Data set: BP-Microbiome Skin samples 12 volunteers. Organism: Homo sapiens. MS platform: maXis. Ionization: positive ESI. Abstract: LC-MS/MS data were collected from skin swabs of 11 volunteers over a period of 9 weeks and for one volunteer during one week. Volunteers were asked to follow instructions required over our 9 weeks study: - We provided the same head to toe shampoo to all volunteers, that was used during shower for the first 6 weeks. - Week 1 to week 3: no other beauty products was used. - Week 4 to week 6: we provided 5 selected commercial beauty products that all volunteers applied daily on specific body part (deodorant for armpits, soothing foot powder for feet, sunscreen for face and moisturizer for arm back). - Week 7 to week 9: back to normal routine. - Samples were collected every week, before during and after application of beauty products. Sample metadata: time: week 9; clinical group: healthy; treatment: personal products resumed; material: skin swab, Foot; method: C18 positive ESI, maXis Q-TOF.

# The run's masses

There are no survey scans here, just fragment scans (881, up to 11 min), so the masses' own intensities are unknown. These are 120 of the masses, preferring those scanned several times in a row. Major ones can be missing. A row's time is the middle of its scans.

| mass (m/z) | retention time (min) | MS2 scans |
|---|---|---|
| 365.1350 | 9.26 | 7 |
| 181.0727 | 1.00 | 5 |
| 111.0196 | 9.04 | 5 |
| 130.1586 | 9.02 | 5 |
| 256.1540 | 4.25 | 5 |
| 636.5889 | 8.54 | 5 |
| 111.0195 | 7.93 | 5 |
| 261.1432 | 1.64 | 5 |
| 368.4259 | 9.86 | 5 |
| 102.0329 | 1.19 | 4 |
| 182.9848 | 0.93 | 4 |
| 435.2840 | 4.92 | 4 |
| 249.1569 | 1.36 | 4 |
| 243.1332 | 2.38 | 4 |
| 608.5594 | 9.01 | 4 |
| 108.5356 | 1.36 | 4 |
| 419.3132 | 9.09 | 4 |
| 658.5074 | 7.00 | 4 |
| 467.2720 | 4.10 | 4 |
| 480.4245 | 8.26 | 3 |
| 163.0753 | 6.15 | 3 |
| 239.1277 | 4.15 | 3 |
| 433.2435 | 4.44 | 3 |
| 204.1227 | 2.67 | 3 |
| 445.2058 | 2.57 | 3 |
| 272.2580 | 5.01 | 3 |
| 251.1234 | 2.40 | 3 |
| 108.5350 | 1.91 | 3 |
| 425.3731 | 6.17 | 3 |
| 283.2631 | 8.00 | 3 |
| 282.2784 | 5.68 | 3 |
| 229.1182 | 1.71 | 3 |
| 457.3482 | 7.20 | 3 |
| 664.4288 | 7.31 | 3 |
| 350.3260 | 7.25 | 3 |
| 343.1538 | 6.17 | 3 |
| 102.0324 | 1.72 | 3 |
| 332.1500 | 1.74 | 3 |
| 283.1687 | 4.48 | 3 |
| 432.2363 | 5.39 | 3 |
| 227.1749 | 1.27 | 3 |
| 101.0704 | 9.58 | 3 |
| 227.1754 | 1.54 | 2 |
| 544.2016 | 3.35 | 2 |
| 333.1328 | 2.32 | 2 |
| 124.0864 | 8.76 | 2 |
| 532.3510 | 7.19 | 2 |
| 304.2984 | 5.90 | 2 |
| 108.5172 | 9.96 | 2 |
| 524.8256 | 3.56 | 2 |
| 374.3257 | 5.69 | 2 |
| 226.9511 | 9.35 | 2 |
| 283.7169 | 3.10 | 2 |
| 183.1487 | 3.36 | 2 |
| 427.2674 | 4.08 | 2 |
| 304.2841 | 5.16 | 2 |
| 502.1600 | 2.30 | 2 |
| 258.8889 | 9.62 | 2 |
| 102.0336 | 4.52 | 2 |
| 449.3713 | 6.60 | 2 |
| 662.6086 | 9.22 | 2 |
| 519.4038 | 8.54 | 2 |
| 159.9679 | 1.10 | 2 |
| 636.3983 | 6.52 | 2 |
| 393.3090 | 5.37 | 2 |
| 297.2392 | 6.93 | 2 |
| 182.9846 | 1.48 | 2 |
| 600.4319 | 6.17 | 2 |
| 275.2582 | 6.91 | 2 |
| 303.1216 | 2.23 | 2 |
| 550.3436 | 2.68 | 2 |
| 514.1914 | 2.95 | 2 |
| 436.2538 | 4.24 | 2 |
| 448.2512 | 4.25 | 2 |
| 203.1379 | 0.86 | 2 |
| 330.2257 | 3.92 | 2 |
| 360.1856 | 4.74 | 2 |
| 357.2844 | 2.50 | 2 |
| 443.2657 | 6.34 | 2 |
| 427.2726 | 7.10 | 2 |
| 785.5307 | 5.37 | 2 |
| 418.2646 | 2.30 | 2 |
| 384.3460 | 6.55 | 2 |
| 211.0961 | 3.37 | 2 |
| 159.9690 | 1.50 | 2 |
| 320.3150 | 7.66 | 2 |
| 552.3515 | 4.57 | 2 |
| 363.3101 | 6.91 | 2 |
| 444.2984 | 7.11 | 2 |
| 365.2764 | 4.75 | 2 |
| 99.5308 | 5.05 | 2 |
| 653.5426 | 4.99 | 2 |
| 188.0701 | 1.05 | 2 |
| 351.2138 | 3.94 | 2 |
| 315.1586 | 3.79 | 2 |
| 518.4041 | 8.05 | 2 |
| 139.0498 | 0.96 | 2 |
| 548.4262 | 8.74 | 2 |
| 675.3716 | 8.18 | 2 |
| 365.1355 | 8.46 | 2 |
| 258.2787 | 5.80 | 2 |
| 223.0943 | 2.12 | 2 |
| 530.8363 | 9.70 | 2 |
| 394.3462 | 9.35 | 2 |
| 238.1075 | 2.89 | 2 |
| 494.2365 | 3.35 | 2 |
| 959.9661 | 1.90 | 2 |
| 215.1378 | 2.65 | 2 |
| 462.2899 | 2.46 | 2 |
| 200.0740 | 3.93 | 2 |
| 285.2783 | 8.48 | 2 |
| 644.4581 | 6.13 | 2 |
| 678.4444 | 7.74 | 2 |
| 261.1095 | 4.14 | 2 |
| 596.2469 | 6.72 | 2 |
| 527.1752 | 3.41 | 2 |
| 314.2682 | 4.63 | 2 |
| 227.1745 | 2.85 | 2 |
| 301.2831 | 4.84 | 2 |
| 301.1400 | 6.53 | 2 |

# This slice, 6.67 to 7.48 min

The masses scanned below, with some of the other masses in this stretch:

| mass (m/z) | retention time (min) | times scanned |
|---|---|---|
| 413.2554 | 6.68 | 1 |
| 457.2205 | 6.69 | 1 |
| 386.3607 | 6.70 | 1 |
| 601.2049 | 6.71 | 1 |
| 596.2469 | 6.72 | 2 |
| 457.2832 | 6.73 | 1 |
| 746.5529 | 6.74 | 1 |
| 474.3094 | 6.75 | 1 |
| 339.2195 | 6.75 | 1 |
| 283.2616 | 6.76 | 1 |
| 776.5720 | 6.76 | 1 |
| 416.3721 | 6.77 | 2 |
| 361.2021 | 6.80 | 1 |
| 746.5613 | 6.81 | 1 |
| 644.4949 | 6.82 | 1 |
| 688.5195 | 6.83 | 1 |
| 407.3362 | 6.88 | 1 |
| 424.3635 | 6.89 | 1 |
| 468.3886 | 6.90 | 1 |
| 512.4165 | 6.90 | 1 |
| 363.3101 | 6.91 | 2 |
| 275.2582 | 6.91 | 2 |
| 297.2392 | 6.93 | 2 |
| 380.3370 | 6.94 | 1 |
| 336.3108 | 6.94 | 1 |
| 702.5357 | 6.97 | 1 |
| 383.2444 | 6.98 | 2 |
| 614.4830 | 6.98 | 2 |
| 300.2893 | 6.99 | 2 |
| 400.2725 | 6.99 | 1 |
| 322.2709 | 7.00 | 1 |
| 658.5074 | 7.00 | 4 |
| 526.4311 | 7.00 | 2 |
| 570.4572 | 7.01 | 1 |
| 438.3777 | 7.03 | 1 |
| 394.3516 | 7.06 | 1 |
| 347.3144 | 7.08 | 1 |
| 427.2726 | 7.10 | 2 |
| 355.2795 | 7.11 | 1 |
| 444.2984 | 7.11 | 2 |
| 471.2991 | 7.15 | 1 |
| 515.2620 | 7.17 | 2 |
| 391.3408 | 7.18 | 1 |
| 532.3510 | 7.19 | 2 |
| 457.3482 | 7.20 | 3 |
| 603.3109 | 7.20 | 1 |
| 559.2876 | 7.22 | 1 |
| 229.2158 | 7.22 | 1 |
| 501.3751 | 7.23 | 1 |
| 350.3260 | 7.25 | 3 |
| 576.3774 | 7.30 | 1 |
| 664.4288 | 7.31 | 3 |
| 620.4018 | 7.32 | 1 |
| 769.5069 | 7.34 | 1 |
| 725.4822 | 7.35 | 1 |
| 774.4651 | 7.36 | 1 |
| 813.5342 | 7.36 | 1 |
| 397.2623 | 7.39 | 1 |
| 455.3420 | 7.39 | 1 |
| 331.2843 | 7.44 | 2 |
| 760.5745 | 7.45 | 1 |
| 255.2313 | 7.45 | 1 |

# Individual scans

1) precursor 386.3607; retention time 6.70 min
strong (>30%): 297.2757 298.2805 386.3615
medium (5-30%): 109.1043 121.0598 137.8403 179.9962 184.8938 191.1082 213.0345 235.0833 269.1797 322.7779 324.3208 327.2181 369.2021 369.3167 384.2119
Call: Ion formula probably C23H48NO3+. A better scan would help confirm this.

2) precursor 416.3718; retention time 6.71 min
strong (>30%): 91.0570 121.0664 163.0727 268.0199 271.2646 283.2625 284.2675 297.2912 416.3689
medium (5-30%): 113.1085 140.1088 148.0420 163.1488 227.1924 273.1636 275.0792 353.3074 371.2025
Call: Ion formula probably C24H50NO4+. A better scan would help confirm this. Much of the strong signal is not assigned to this ion.

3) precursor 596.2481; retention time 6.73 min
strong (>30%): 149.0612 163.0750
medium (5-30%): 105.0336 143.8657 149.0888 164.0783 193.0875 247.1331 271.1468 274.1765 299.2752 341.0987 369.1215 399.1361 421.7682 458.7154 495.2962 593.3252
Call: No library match. Formula: undetermined.

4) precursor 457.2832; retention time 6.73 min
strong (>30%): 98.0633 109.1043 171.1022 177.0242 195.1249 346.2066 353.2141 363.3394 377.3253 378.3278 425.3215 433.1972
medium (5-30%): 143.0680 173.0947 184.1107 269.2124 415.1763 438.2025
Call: Ion formula probably C21H45O8S+. Another ion of the same compound would help confirm this. Much of the strong signal is not assigned to this ion.

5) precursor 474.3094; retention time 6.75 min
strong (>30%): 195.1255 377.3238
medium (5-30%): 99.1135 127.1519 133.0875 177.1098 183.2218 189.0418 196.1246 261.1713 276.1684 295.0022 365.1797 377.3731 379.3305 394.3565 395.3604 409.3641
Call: Ion formula probably C21H48NO8S+. A better scan would help confirm this. Much of the strong signal is not assigned to this ion.

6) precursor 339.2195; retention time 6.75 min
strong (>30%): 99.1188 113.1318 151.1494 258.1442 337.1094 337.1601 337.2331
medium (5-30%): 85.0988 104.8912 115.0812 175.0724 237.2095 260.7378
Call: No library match. Formula: undetermined. By mass alone: 151.1494 C11H19+, 113.1318 C8H17+.

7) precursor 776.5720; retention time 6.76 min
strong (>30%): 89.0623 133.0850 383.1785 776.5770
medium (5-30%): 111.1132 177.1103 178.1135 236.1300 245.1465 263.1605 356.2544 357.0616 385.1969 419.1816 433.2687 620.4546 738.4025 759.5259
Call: Ion formula probably C38H82NO14+. A better scan would help confirm this.

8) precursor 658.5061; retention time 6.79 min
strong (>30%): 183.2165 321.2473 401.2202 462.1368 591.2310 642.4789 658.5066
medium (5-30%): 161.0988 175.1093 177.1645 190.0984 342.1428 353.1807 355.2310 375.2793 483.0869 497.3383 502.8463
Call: Ion formula probably C33H72NO11+. A better scan would help confirm this. Much of the strong signal is not assigned to this ion.

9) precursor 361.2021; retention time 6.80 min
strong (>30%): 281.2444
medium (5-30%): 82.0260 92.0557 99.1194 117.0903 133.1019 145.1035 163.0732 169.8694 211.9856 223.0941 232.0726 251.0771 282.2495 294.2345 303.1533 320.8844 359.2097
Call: Ion formula probably C21H29O5+. Possibly formed in the source. Much of the strong signal is not assigned to this ion.

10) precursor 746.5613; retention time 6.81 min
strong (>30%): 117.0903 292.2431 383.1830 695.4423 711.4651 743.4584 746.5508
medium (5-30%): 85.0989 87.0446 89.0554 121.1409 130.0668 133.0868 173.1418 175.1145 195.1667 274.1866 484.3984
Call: Ion formula probably C37H80NO13+. A better scan would help confirm this. Much of the strong signal is not assigned to this ion.

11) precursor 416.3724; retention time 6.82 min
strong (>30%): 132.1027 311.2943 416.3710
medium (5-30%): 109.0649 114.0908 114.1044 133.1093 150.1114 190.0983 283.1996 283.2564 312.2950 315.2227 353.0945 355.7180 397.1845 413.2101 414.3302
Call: Ion formula probably C24H50NO4+. A better scan would help confirm this.
Peak assignments:
- 416.3710 C24H50NO4+ (precursor)
- 311.2943 C20H39O2+
- 150.1114 C6H16NO3+
- 132.1027 C6H14NO2+
- 114.0908 C6H12NO+
- 109.0649 C7H9O+
Ranked candidates for C24H49NO4 [M+H]+:
- 0.12 CCCCCCCCCCCCCCCCCC(=O)OCCN(CCO)CCO
- 0.03 2-[bis(2-hexoxyethyl)amino]ethyl hexanoate, CCCCCCOCCN(CCOCCCCCC)CCOC(=O)CCCCC
- 0.85 something else

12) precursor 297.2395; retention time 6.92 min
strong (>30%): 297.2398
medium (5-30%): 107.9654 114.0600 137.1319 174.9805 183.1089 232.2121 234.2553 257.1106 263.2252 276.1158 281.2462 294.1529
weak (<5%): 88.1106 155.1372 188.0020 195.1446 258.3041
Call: Ion formula probably C18H33O3+. A better scan would help confirm this.

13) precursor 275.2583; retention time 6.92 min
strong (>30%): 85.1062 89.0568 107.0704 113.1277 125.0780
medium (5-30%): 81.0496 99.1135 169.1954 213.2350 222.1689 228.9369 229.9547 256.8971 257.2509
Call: Ion C16H35O3+, likely [M+H]+ of C16H34O3; structure open. Much of the strong signal is not assigned to this ion.

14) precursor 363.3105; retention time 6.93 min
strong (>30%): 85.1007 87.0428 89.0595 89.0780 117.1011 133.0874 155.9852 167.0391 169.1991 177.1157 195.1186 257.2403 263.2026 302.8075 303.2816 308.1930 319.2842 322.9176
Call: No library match. Formula: undetermined. By mass alone: 117.1011 C5H13N2O+, 89.0595 C4H9O2+, 87.0428 C4H7O2+, 85.1007 C6H13+.

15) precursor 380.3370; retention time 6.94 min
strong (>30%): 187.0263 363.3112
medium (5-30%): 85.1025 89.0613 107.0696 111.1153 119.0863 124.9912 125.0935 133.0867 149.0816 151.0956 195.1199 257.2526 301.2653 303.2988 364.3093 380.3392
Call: [M+NH4]+ of C20H42O5; probably 3,6,9,12-Tetraoxatetracosan-1-ol, CCCCCCCCCCCCOCCOCCOCCOCCO or a near isomer.
Peak assignments:
- 380.3392 C20H46NO5+ (precursor)
- 363.3112 C20H43O5+ (NH3 lost)
- 151.0956 C6H15O4+
- 149.0816 C6H13O4+
- 119.0863 C9H11+
- 111.1153 C8H15+
- 107.0696 C4H11O3+
- 85.1025 C6H13+

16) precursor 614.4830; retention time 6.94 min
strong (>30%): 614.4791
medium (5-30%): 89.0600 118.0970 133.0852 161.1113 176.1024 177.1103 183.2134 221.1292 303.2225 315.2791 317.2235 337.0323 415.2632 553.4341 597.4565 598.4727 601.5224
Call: Ion formula probably C31H68NO10+.

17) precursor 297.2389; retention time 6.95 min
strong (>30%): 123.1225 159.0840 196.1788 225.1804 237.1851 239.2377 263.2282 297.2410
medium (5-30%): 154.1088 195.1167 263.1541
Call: Comes out with scan 13, and together they fit one molecule, C16H34O3, as [M+H]+ there and [M+Na]+ here. So this ion is probably C16H34NaO3+.

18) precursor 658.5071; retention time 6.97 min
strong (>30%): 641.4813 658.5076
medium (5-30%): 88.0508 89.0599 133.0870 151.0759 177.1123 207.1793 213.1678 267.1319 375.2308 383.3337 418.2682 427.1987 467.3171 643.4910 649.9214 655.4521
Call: Ion formula probably C33H72NO11+. A better scan would help confirm this.

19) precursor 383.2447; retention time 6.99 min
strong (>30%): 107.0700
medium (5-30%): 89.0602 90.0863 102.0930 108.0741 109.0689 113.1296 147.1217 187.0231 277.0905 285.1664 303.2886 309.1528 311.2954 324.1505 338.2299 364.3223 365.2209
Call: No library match. Formula: undetermined. Mass differences fit SO3 to 303.2886. By mass alone: 107.0700 C4H11O3+, 89.0602 C4H9O2+.

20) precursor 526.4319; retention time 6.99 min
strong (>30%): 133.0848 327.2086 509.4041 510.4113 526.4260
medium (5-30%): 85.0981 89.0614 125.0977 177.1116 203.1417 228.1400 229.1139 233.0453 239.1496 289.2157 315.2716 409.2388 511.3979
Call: Ion formula probably C27H60NO8+. A better scan would help confirm this.

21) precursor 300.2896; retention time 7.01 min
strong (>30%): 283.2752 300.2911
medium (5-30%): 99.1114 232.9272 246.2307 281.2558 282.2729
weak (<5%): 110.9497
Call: Ion formula probably C18H38NO2+. Much of the strong signal is not assigned to this ion.

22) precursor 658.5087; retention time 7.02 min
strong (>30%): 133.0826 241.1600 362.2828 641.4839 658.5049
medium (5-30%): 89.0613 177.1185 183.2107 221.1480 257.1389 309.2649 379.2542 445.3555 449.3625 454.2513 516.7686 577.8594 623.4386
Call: Ion formula probably C33H72NO11+. A better scan would help confirm this. Much of the strong signal is not assigned to this ion.

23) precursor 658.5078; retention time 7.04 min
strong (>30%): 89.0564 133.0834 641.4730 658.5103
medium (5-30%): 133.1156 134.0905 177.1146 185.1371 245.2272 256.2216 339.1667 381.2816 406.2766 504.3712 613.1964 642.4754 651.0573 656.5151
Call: Ion formula probably C33H72NO11+. A better scan would help confirm this. Much of the strong signal is not assigned to this ion.

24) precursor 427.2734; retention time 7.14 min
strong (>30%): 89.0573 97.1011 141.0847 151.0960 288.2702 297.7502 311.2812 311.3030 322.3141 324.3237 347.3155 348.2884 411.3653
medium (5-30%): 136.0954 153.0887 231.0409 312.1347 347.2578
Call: Composition C20H43O7S+; not identified further. Another ion of the same compound would help confirm this. Much of the strong signal is not assigned to this ion.

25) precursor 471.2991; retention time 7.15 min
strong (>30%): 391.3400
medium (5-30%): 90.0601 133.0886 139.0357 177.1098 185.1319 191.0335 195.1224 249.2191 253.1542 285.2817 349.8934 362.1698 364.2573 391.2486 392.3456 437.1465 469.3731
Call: Tentatively CCCCCCCCCCCCCCOCCOCCOCCOCCOS(=O)(=O)O or a related isomer (C22H46O8S, [M+H]+). A better scan would help confirm this.
Peak assignments:
- 391.3400 C22H47O5+ (SO3 lost)
- 391.2486 C20H39O5S+
- 249.2191 C17H29O+
- 195.1224 C8H19O5+
- 185.1319 C14H17+

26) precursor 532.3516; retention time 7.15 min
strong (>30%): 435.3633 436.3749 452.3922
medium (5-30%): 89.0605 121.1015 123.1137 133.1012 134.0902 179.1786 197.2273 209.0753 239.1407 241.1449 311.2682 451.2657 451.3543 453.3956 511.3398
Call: Ion formula probably C24H54NO9S+. A better scan would help confirm this.

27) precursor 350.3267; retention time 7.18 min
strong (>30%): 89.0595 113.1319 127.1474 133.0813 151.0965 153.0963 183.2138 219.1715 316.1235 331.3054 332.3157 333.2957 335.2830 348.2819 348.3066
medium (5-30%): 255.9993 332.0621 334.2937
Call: Ion formula probably C19H44NO4+.

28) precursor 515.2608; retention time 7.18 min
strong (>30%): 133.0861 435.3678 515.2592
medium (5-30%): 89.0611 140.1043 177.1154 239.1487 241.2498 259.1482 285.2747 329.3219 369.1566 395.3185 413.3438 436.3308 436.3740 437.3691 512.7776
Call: Appears at about the same time as scan 25, and the two masses fit one molecule, C22H46O8S, as [M+H]+ there and [M+2Na-H]+ here. From this scan alone: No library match. Formula: undetermined.

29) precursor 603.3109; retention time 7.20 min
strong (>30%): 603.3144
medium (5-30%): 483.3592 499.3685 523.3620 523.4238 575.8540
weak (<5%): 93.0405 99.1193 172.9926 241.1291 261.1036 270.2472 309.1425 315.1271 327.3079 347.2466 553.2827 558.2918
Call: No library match. Formula: undetermined. Mass differences fit CH3NO to 558.2918.

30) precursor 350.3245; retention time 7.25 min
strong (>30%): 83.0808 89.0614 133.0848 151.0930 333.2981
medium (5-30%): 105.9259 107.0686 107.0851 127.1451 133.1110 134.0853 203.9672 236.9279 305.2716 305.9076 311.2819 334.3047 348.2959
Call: Ion formula probably C19H44NO4+. A better scan would help confirm this. Much of the strong signal is not assigned to this ion.

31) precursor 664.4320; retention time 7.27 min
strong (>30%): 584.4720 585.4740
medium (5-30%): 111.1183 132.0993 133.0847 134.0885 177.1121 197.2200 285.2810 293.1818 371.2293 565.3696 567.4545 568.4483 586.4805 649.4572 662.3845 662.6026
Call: Ion formula probably C30H66NO12S+. The call may need more than this one scan.

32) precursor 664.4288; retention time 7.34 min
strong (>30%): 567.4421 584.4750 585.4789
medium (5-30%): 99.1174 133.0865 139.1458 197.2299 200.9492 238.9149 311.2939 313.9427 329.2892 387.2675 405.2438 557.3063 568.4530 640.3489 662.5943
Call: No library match. Formula: undetermined. Mass differences fit SO3 to 584.4750. By mass alone: 99.1174 C7H15+.

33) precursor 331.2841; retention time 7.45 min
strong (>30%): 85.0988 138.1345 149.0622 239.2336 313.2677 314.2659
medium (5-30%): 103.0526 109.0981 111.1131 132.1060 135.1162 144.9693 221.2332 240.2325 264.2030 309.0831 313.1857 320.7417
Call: Ion formula probably C19H39O4+. Much of the strong signal is not assigned to this ion.

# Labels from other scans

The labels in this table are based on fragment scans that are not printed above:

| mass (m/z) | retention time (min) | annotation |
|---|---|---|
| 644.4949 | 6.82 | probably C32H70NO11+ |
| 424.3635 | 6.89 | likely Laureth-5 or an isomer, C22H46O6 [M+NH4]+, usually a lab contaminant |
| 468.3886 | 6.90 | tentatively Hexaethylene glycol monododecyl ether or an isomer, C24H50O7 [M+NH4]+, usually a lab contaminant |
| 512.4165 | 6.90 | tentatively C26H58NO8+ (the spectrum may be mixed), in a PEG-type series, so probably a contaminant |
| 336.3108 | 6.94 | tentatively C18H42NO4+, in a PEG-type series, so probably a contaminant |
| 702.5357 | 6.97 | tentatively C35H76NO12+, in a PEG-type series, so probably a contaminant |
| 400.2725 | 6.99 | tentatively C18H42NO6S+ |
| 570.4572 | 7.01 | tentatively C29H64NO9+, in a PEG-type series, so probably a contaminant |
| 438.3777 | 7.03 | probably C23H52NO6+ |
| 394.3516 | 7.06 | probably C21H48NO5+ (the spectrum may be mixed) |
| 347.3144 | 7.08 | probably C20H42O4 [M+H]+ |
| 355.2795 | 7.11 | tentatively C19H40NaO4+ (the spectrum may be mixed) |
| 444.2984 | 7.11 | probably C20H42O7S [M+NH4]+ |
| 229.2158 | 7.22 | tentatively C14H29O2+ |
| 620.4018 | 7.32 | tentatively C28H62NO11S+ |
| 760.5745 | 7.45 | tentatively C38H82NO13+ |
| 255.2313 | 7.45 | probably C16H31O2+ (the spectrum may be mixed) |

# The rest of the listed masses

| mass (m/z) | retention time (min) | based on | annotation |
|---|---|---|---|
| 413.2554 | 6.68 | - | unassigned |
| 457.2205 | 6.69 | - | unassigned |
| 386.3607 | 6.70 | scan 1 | tentatively C23H48NO3+ |
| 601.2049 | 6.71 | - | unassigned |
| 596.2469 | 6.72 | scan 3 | unassigned |
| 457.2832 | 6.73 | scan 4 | tentatively C21H45O8S+ (the spectrum may be mixed) |
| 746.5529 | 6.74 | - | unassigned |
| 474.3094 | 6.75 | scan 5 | tentatively C21H48NO8S+ (the spectrum may be mixed) |
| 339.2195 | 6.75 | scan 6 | unassigned |
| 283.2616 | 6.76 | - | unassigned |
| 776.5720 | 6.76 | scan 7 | tentatively C38H82NO14+ |
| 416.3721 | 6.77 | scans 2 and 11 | tentatively C24H50NO4+ (the spectrum may be mixed) |
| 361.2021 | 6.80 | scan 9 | tentatively C21H29O5+ (the spectrum may be mixed) |
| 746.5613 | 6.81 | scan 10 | tentatively C37H80NO13+ (the spectrum may be mixed), in a PEG-type series, so probably a contaminant |
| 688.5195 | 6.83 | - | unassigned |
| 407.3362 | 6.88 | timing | probably [M+H]+ of the molecule that gives 424.3635 (likely Laureth-5 or an isomer), usually a lab contaminant |
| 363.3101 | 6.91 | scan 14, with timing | probably [M+H]+ of the molecule that gives 380.3370 (likely 3,6,9,12-Tetraoxatetracosan-1-ol or an isomer), usually a lab contaminant |
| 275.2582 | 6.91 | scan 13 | probably C16H34O3 [M+H]+ (the spectrum may be mixed) |
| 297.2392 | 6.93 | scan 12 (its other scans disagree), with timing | tentatively C18H33O3+, though it may just be [M+Na]+ of the molecule that gives 275.2582 (C16H34O3) |
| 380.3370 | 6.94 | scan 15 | likely 3,6,9,12-Tetraoxatetracosan-1-ol or an isomer, C20H42O5 [M+NH4]+, usually a lab contaminant |
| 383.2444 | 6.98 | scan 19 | unassigned |
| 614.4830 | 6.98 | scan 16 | tentatively C31H68NO10+, in a PEG-type series, so probably a contaminant |
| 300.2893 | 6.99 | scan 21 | tentatively C18H38NO2+ (the spectrum may be mixed) |
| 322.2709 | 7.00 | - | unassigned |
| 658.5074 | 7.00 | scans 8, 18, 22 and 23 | tentatively C33H72NO11+ (the spectrum may be mixed), in a PEG-type series, so probably a contaminant |
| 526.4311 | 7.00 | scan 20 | tentatively C27H60NO8+, in a PEG-type series, so probably a contaminant |
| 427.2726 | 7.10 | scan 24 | probably C20H43O7S+ (the spectrum may be mixed) |
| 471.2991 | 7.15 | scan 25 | tentatively CCCCCCCCCCCCCCOCCOCCOCCOCCOS(=O)(=O)O or an isomer, C22H46O8S [M+H]+, usually a lab contaminant |
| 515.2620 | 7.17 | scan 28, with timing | probably [M+2Na-H]+ of the molecule that gives 471.2991 (tentatively CCCCCCCCCCCCCCOCCOCCOCCOCCOS(=O)(=O)O or an isomer), usually a lab contaminant |
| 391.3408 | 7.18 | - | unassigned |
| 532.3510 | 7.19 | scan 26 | tentatively C24H54NO9S+ |
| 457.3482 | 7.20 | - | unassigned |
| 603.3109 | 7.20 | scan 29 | unassigned |
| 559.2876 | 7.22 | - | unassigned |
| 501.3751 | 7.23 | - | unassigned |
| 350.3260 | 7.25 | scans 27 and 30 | tentatively C19H44NO4+ |
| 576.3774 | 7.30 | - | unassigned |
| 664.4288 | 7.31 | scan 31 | tentatively C30H66NO12S+ |
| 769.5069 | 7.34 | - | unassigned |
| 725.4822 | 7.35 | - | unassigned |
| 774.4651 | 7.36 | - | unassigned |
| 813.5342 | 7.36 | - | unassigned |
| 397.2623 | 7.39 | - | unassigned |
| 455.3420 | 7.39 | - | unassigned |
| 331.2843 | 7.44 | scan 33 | tentatively C19H39O4+ (the spectrum may be mixed) |

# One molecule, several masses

- At 6.89 min, 2 masses probably come from one molecule, likely Laureth-5 or an isomer (C22H46O6), usually a lab contaminant: 424.3635 [M+NH4]+ and 407.3362 [M+H]+.
- At 6.94 min, 2 masses probably come from one molecule, likely 3,6,9,12-Tetraoxatetracosan-1-ol or an isomer (C20H42O5), usually a lab contaminant: 380.3370 [M+NH4]+ and 363.3101 [M+H]+.
- At 7.15 min, 2 masses probably come from one molecule, tentatively CCCCCCCCCCCCCCOCCOCCOCCOCCOS(=O)(=O)O or an isomer (C22H46O8S), usually a lab contaminant: 471.2991 [M+H]+ and 515.2620 [M+2Na-H]+.